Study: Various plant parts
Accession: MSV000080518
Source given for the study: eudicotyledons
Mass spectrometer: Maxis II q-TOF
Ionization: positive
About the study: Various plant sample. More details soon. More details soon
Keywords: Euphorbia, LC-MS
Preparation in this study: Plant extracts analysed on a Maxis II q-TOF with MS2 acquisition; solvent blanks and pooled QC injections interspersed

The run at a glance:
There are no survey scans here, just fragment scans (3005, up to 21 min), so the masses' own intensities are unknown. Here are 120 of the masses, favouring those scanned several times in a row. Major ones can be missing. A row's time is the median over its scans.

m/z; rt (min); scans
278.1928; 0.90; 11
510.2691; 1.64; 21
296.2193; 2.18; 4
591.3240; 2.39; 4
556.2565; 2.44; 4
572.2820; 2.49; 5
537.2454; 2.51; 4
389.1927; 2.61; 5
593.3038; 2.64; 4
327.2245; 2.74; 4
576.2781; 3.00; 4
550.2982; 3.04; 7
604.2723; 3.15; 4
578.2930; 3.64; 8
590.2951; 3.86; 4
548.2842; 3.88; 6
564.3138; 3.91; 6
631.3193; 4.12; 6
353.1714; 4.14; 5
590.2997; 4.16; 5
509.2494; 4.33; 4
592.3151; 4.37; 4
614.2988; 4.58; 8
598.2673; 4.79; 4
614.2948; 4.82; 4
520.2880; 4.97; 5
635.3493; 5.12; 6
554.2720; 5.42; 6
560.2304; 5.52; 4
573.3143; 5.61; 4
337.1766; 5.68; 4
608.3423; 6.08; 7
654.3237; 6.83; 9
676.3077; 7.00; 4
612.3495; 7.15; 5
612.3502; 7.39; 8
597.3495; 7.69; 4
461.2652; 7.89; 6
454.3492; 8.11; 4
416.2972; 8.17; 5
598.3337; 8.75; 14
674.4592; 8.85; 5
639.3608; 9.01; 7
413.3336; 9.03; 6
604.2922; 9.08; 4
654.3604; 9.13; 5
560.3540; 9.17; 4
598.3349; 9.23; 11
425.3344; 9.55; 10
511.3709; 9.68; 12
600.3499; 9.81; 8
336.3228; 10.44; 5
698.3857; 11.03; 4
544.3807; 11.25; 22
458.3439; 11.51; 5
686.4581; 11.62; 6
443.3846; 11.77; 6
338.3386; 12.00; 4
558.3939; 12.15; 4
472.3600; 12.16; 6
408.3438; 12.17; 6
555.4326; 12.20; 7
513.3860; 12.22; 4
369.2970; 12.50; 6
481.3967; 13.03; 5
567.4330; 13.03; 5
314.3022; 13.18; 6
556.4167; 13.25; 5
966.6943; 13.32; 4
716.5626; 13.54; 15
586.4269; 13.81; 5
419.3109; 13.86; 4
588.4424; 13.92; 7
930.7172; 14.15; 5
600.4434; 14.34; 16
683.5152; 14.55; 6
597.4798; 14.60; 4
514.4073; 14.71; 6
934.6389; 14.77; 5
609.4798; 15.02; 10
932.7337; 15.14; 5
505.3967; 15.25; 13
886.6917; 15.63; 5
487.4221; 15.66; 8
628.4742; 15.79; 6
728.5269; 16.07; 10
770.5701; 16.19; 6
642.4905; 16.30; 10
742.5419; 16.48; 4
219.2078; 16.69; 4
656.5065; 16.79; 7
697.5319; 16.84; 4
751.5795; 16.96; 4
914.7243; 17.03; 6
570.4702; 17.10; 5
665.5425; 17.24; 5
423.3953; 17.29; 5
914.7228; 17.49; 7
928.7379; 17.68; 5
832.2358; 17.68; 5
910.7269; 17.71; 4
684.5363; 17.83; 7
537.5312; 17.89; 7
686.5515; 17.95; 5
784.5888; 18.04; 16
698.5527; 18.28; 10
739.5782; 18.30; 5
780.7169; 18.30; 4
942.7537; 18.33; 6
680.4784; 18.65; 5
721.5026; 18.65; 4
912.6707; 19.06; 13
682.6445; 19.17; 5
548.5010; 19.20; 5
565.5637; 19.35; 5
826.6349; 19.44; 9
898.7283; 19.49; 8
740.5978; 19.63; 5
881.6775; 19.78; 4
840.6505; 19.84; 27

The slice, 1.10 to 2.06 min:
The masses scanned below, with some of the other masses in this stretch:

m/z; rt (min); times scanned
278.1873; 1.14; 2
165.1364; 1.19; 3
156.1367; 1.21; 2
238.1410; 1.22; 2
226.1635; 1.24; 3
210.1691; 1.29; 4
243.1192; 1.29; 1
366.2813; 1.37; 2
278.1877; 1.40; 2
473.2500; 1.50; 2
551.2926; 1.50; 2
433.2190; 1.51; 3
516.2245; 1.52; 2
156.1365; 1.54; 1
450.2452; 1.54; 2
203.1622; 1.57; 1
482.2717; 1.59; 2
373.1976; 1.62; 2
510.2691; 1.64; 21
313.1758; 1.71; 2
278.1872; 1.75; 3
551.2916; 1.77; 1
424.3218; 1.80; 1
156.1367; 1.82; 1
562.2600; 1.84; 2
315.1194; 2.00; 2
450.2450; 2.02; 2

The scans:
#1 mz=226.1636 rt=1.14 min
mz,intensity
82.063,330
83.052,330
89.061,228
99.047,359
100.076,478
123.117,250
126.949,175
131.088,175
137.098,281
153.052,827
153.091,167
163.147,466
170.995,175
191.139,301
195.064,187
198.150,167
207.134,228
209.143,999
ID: Unassigned.

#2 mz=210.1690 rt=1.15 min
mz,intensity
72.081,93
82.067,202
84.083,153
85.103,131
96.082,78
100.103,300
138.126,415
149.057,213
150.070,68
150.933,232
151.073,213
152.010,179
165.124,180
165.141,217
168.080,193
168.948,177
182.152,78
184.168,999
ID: No confident match or formula.

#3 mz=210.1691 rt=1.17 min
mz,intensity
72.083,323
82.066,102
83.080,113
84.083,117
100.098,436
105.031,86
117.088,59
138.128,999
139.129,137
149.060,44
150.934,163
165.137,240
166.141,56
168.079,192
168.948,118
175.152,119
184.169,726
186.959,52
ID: No annotation.

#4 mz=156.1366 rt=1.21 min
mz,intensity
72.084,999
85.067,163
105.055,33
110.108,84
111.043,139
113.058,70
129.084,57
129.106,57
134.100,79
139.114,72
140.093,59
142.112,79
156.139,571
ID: Tentative composition C9H18NO+. A better scan would help confirm this. Some main peaks are unassigned, so the spectrum may be mixed.

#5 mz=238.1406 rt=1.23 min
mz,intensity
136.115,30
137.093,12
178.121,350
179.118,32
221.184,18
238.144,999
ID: Tentative composition C13H20NO3+. A better scan would help confirm this. (p = 0.83).
Assigned peaks: 238.144 C13H20NO3+ precursor; 178.121 C11H16NO+ loss of C2H4O2

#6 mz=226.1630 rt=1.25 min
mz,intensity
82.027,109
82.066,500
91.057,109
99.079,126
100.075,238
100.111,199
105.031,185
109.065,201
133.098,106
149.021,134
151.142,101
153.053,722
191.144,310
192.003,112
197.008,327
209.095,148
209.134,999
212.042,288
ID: Fragments with one fitting formula: 100.111 C6H14N+, 82.066 C5H8N+.

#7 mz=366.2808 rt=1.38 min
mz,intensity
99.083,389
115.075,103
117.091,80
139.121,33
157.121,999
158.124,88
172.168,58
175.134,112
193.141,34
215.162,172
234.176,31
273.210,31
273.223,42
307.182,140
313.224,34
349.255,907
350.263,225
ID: Ion C18H40NO6+, likely [M+NH4]+ of C18H36O6; structure open. (p = 0.96).
Assigned peaks: 349.255 C18H37O6+ loss of NH3; 175.134 C9H19O3+ loss of C9H21NO3; 172.168 C10H22NO+ loss of C8H18O5; 157.121 C9H17O2+; 117.091 C6H13O2+; 115.075 C6H11O2+
Structure candidates for C18H36O6 [M+NH4]+, most likely first: CC1COC(C)COC(C)COC(C)COC(C)COC(C)CO1 (0.08); 1,5,9,13,17,21-hexaoxacyclotetracosane, C1COCCCOCCCOCCCOCCCOCCCOC1 (0.04); C=CCOCC(C)OCC(C)OCC(C)OCC(C)OCC(C)O (0.03); something else (0.85)

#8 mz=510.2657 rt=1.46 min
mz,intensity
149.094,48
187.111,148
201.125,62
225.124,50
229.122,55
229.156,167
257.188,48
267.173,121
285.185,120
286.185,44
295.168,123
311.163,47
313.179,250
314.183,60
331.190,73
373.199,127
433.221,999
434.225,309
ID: Ion C26H40NO9+, likely [M+NH4]+ of C26H36O9; structure open. (p = 0.99).
Assigned peaks: 433.221 C24H33O7+ loss of C2H7NO2; 373.199 C22H29O5+ loss of C4H11NO4; 331.190 C20H27O4+ loss of C6H13NO5; 313.179 C20H25O3+ loss of C6H15NO6; 285.185 C19H25O2+; 267.173 C19H23O+; 257.188 C18H25O+; 229.156 C16H21O+; 229.122 C15H17O2+; 201.125 C14H17O+; 187.111 C13H15O+; 149.094 C10H13O+

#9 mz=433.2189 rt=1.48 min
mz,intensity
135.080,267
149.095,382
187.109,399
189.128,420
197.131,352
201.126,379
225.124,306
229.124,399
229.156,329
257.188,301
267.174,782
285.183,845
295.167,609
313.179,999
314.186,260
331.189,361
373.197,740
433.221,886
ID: Ion C24H33O7+, likely [M+H]+ of C24H32O7; structure open. (p = 0.88).
Assigned peaks: 433.221 C24H33O7+ precursor; 373.197 C22H29O5+ loss of C2H4O2; 331.189 C20H27O4+ loss of C4H6O3; 313.179 C20H25O3+ loss of C4H8O4; 295.167 C20H23O2+ loss of C4H10O5; 285.183 C19H25O2+ loss of C5H8O5; 267.174 C19H23O+ loss of C5H10O6; 257.188 C18H25O+ loss of C6H8O6; 229.156 C16H21O+; 229.124 C15H17O2+; 225.124 C16H17O+; 201.126 C14H17O+; 197.131 C15H17+; 189.128 C13H17O+; 149.095 C10H13O+; 135.080 C9H11O+

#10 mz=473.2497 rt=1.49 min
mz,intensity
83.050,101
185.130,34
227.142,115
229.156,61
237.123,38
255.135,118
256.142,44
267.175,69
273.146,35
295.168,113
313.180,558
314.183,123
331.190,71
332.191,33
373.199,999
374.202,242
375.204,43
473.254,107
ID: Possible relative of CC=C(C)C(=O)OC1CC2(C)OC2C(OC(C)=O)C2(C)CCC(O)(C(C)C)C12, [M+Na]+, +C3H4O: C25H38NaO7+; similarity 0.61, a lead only.

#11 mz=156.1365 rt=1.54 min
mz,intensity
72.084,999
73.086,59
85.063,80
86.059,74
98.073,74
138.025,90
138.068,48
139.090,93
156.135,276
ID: Tentative composition C9H18NO+. Some main peaks are unassigned, so the spectrum may be mixed.

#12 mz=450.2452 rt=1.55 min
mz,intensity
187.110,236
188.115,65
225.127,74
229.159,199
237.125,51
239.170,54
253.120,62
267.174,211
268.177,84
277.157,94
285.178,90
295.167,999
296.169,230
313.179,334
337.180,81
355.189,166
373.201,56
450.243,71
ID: Ion C24H36NO7+, likely [M+NH4]+ of C24H32O7; structure open.

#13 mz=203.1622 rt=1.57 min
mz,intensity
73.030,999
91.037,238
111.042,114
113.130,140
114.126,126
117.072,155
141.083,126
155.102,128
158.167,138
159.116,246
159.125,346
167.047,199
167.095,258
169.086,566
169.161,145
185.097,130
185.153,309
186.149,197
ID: Fragments with one fitting formula: 91.037 C3H7O3+.

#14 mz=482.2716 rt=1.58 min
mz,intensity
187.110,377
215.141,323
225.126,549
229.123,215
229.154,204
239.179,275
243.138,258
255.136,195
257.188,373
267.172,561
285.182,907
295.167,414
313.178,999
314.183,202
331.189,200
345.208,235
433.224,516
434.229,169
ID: The ion is C25H40NO8+. (p = 1.00).
Assigned peaks: 433.224 C24H33O7+; 331.189 C20H27O4+ loss of C5H13NO4; 285.182 C19H25O2+ loss of C6H15NO6; 257.188 C18H25O+; 255.136 C17H19O2+; 243.138 C16H19O2+; 239.179 C18H23+; 229.123 C15H17O2+; 225.126 C16H17O+; 215.141 C15H19O+; 187.110 C13H15O+

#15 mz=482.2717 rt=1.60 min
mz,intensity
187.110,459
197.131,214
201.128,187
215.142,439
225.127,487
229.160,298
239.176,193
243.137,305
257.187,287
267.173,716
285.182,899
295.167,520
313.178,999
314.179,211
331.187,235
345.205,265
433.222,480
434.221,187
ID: Ion C25H40NO8+, likely [M+NH4]+ of C25H36O8; structure open. (p = 0.97).
Assigned peaks: 434.221 C23H32NO7+; 433.222 C24H33O7+; 345.205 C21H29O4+ loss of C4H11NO4; 331.187 C20H27O4+ loss of C5H13NO4; 285.182 C19H25O2+ loss of C6H15NO6; 257.187 C18H25O+; 243.137 C16H19O2+; 229.160 C16H21O+; 225.127 C16H17O+; 215.142 C15H19O+; 201.128 C14H17O+; 197.131 C15H17+; 187.110 C13H15O+

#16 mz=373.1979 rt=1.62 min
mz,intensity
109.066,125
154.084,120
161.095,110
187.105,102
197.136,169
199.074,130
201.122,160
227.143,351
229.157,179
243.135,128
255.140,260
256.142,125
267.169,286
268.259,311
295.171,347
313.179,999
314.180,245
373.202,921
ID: Losses from the precursor: C2H4O2 to 313.179.

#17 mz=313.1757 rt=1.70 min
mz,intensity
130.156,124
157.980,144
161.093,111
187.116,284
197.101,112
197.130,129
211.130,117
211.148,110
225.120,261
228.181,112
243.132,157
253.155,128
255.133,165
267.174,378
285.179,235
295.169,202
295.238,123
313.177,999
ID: Tentative composition C20H25O3+. A better scan would help confirm this.

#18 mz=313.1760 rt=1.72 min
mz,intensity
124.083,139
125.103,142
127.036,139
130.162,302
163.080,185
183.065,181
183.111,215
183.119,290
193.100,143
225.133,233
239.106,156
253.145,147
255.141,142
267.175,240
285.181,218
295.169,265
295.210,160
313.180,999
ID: Tentative composition C20H25O3+. A better scan would help confirm this. Some main peaks are unassigned, so the spectrum may be mixed.

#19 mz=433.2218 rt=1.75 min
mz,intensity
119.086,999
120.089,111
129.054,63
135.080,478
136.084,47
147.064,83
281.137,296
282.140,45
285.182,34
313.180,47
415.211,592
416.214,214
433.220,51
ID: Losses from the precursor: H2O to 415.211. Ranked ion formulas (unconfirmed): C24H33O7+, score 0.84; C22H34NaO7+, score 0.10. If right, neutral C24H32O7, [M+H]+. If C24H33O7+: assigned ions: 415.211 C24H31O6+, 313.180 C20H25O3+, 281.137 C15H21O5+, 147.064 C6H11O4+, 135.080 C9H11O+, 129.054 C6H9O3+, 119.086 C9H11+.

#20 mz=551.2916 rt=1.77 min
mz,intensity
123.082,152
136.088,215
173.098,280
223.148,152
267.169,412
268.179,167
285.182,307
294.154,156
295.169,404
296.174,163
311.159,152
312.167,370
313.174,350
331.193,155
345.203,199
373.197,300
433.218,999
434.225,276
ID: Tentative composition C28H43N2O9+. This ion alone may not settle the call. (p = 0.76).
Assigned peaks: 331.193 C20H27O4+; 313.174 C15H25N2O5+; 311.159 C15H23N2O5+; 295.169 C20H23O2+; 294.154 C12H24NO7+; 267.169 C14H23N2O3+; 223.148 C17H19+; 173.098 C12H13O+

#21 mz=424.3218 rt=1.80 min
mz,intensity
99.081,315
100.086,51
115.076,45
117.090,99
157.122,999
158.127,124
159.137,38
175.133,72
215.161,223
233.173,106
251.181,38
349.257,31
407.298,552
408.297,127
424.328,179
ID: Ion C21H46NO7+, likely [M+NH4]+ of C21H42O7; structure open. (p = 0.93). Class: Organooxygen compounds.
Assigned peaks: 424.328 C21H46NO7+ precursor; 408.297 C20H42NO7+ loss of CH4; 407.298 C21H43O7+ loss of NH3; 233.173 C12H25O4+ loss of C9H21NO3; 175.133 C9H19O3+; 157.122 C9H17O2+; 117.090 C6H13O2+; 115.076 C6H11O2+; 99.081 C6H11O+
Structure candidates for C21H42O7 [M+NH4]+, most likely first: C=CCOCC(C)OCC(C)OCC(C)OCC(C)OCC(C)OCC(C)O (0.48); 1,5,9,13,17,21,25-heptaoxacyclooctacosane, C1COCCCOCCCOCCCOCCCOCCCOCCCOC1 (0.03); something else (0.49)

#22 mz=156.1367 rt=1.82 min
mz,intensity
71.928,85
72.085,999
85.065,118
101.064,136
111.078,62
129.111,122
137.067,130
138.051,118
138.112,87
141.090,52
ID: The ion is C9H18NO+. May be an in-source fragment. Some main peaks are unassigned, so the spectrum may be mixed.

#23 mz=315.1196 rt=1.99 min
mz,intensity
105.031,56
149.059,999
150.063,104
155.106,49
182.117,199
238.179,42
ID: Likely Diethylene glycol dibenzoate, O=C(OCCOCCOC(=O)c1ccccc1)c1ccccc1 (C18H18O5, [M+H]+). A better scan would help confirm this. (p = 0.77).
Assigned peaks: 149.059 C9H9O2+ loss of C9H10O3
Structure candidates for C18H18O5 [M+H]+, most likely first: Diethylene glycol dibenzoate, O=C(OCCOCCOC(=O)c1ccccc1)c1ccccc1 (0.77); something else (0.23)

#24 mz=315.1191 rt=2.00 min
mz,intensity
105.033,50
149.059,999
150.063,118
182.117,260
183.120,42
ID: Likely Diethylene glycol dibenzoate, O=C(OCCOCCOC(=O)c1ccccc1)c1ccccc1 (C18H18O5, [M+H]+). A better scan would help confirm this. (p = 0.74).
Assigned peaks: 149.059 C9H9O2+ loss of C9H10O3; 105.033 C7H5O+ benzoyl
Structure candidates for C18H18O5 [M+H]+, most likely first: Diethylene glycol dibenzoate, O=C(OCCOCCOC(=O)c1ccccc1)c1ccccc1 (0.74); something else (0.26)

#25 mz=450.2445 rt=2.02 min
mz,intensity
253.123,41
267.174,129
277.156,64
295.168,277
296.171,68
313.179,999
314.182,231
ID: Ion C24H36NO7+, likely [M+NH4]+ of C24H32O7; structure open. (p = 0.88).
Assigned peaks: 313.179 C20H25O3+ loss of C4H11NO4; 267.174 C19H23O+ loss of C5H13NO6

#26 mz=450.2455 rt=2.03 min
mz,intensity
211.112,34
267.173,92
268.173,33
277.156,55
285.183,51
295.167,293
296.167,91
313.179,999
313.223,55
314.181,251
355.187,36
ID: Ion C24H36NO7+, likely [M+NH4]+ of C24H32O7; structure open. (p = 0.88).
Assigned peaks: 313.179 C20H25O3+ loss of C4H11NO4; 296.167 C12H26NO7+ loss of C12H10; 285.183 C19H25O2+ loss of C5H11NO5; 267.173 C19H23O+ loss of C5H13NO6

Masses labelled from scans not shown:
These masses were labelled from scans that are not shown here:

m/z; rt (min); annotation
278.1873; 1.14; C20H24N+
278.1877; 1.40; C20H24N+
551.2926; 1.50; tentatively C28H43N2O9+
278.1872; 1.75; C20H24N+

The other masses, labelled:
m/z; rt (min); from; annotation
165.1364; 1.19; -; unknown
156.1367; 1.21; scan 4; tentatively C9H18NO+ (the spectrum may be mixed)
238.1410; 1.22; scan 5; tentatively C13H20NO3+
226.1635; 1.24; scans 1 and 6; unknown
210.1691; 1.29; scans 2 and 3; unknown
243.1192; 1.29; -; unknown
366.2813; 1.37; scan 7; probably C18H36O6 [M+NH4]+
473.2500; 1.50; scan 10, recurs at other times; unknown (perhaps background, or a peak's tail)
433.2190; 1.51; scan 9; probably C24H32O7 [M+H]+
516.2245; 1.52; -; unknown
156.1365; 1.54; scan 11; tentatively C9H18NO+ (the spectrum may be mixed)
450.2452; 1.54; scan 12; probably C24H32O7 [M+NH4]+
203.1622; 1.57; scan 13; unknown
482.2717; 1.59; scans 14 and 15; probably C25H36O8 [M+NH4]+
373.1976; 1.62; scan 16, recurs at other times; unknown (perhaps background, or a peak's tail)
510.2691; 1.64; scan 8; probably C26H36O9 [M+NH4]+
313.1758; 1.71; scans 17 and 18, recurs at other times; tentatively C20H25O3+ (perhaps background, or a peak's tail)
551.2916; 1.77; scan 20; tentatively C28H43N2O9+
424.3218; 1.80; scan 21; probably C21H42O7 [M+NH4]+
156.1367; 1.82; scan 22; probably C9H18NO+ (the spectrum may be mixed)
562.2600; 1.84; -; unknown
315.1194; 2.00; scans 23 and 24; likely Diethylene glycol dibenzoate, C18H18O5 [M+H]+, usually a lab contaminant
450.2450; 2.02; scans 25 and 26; probably C24H32O7 [M+NH4]+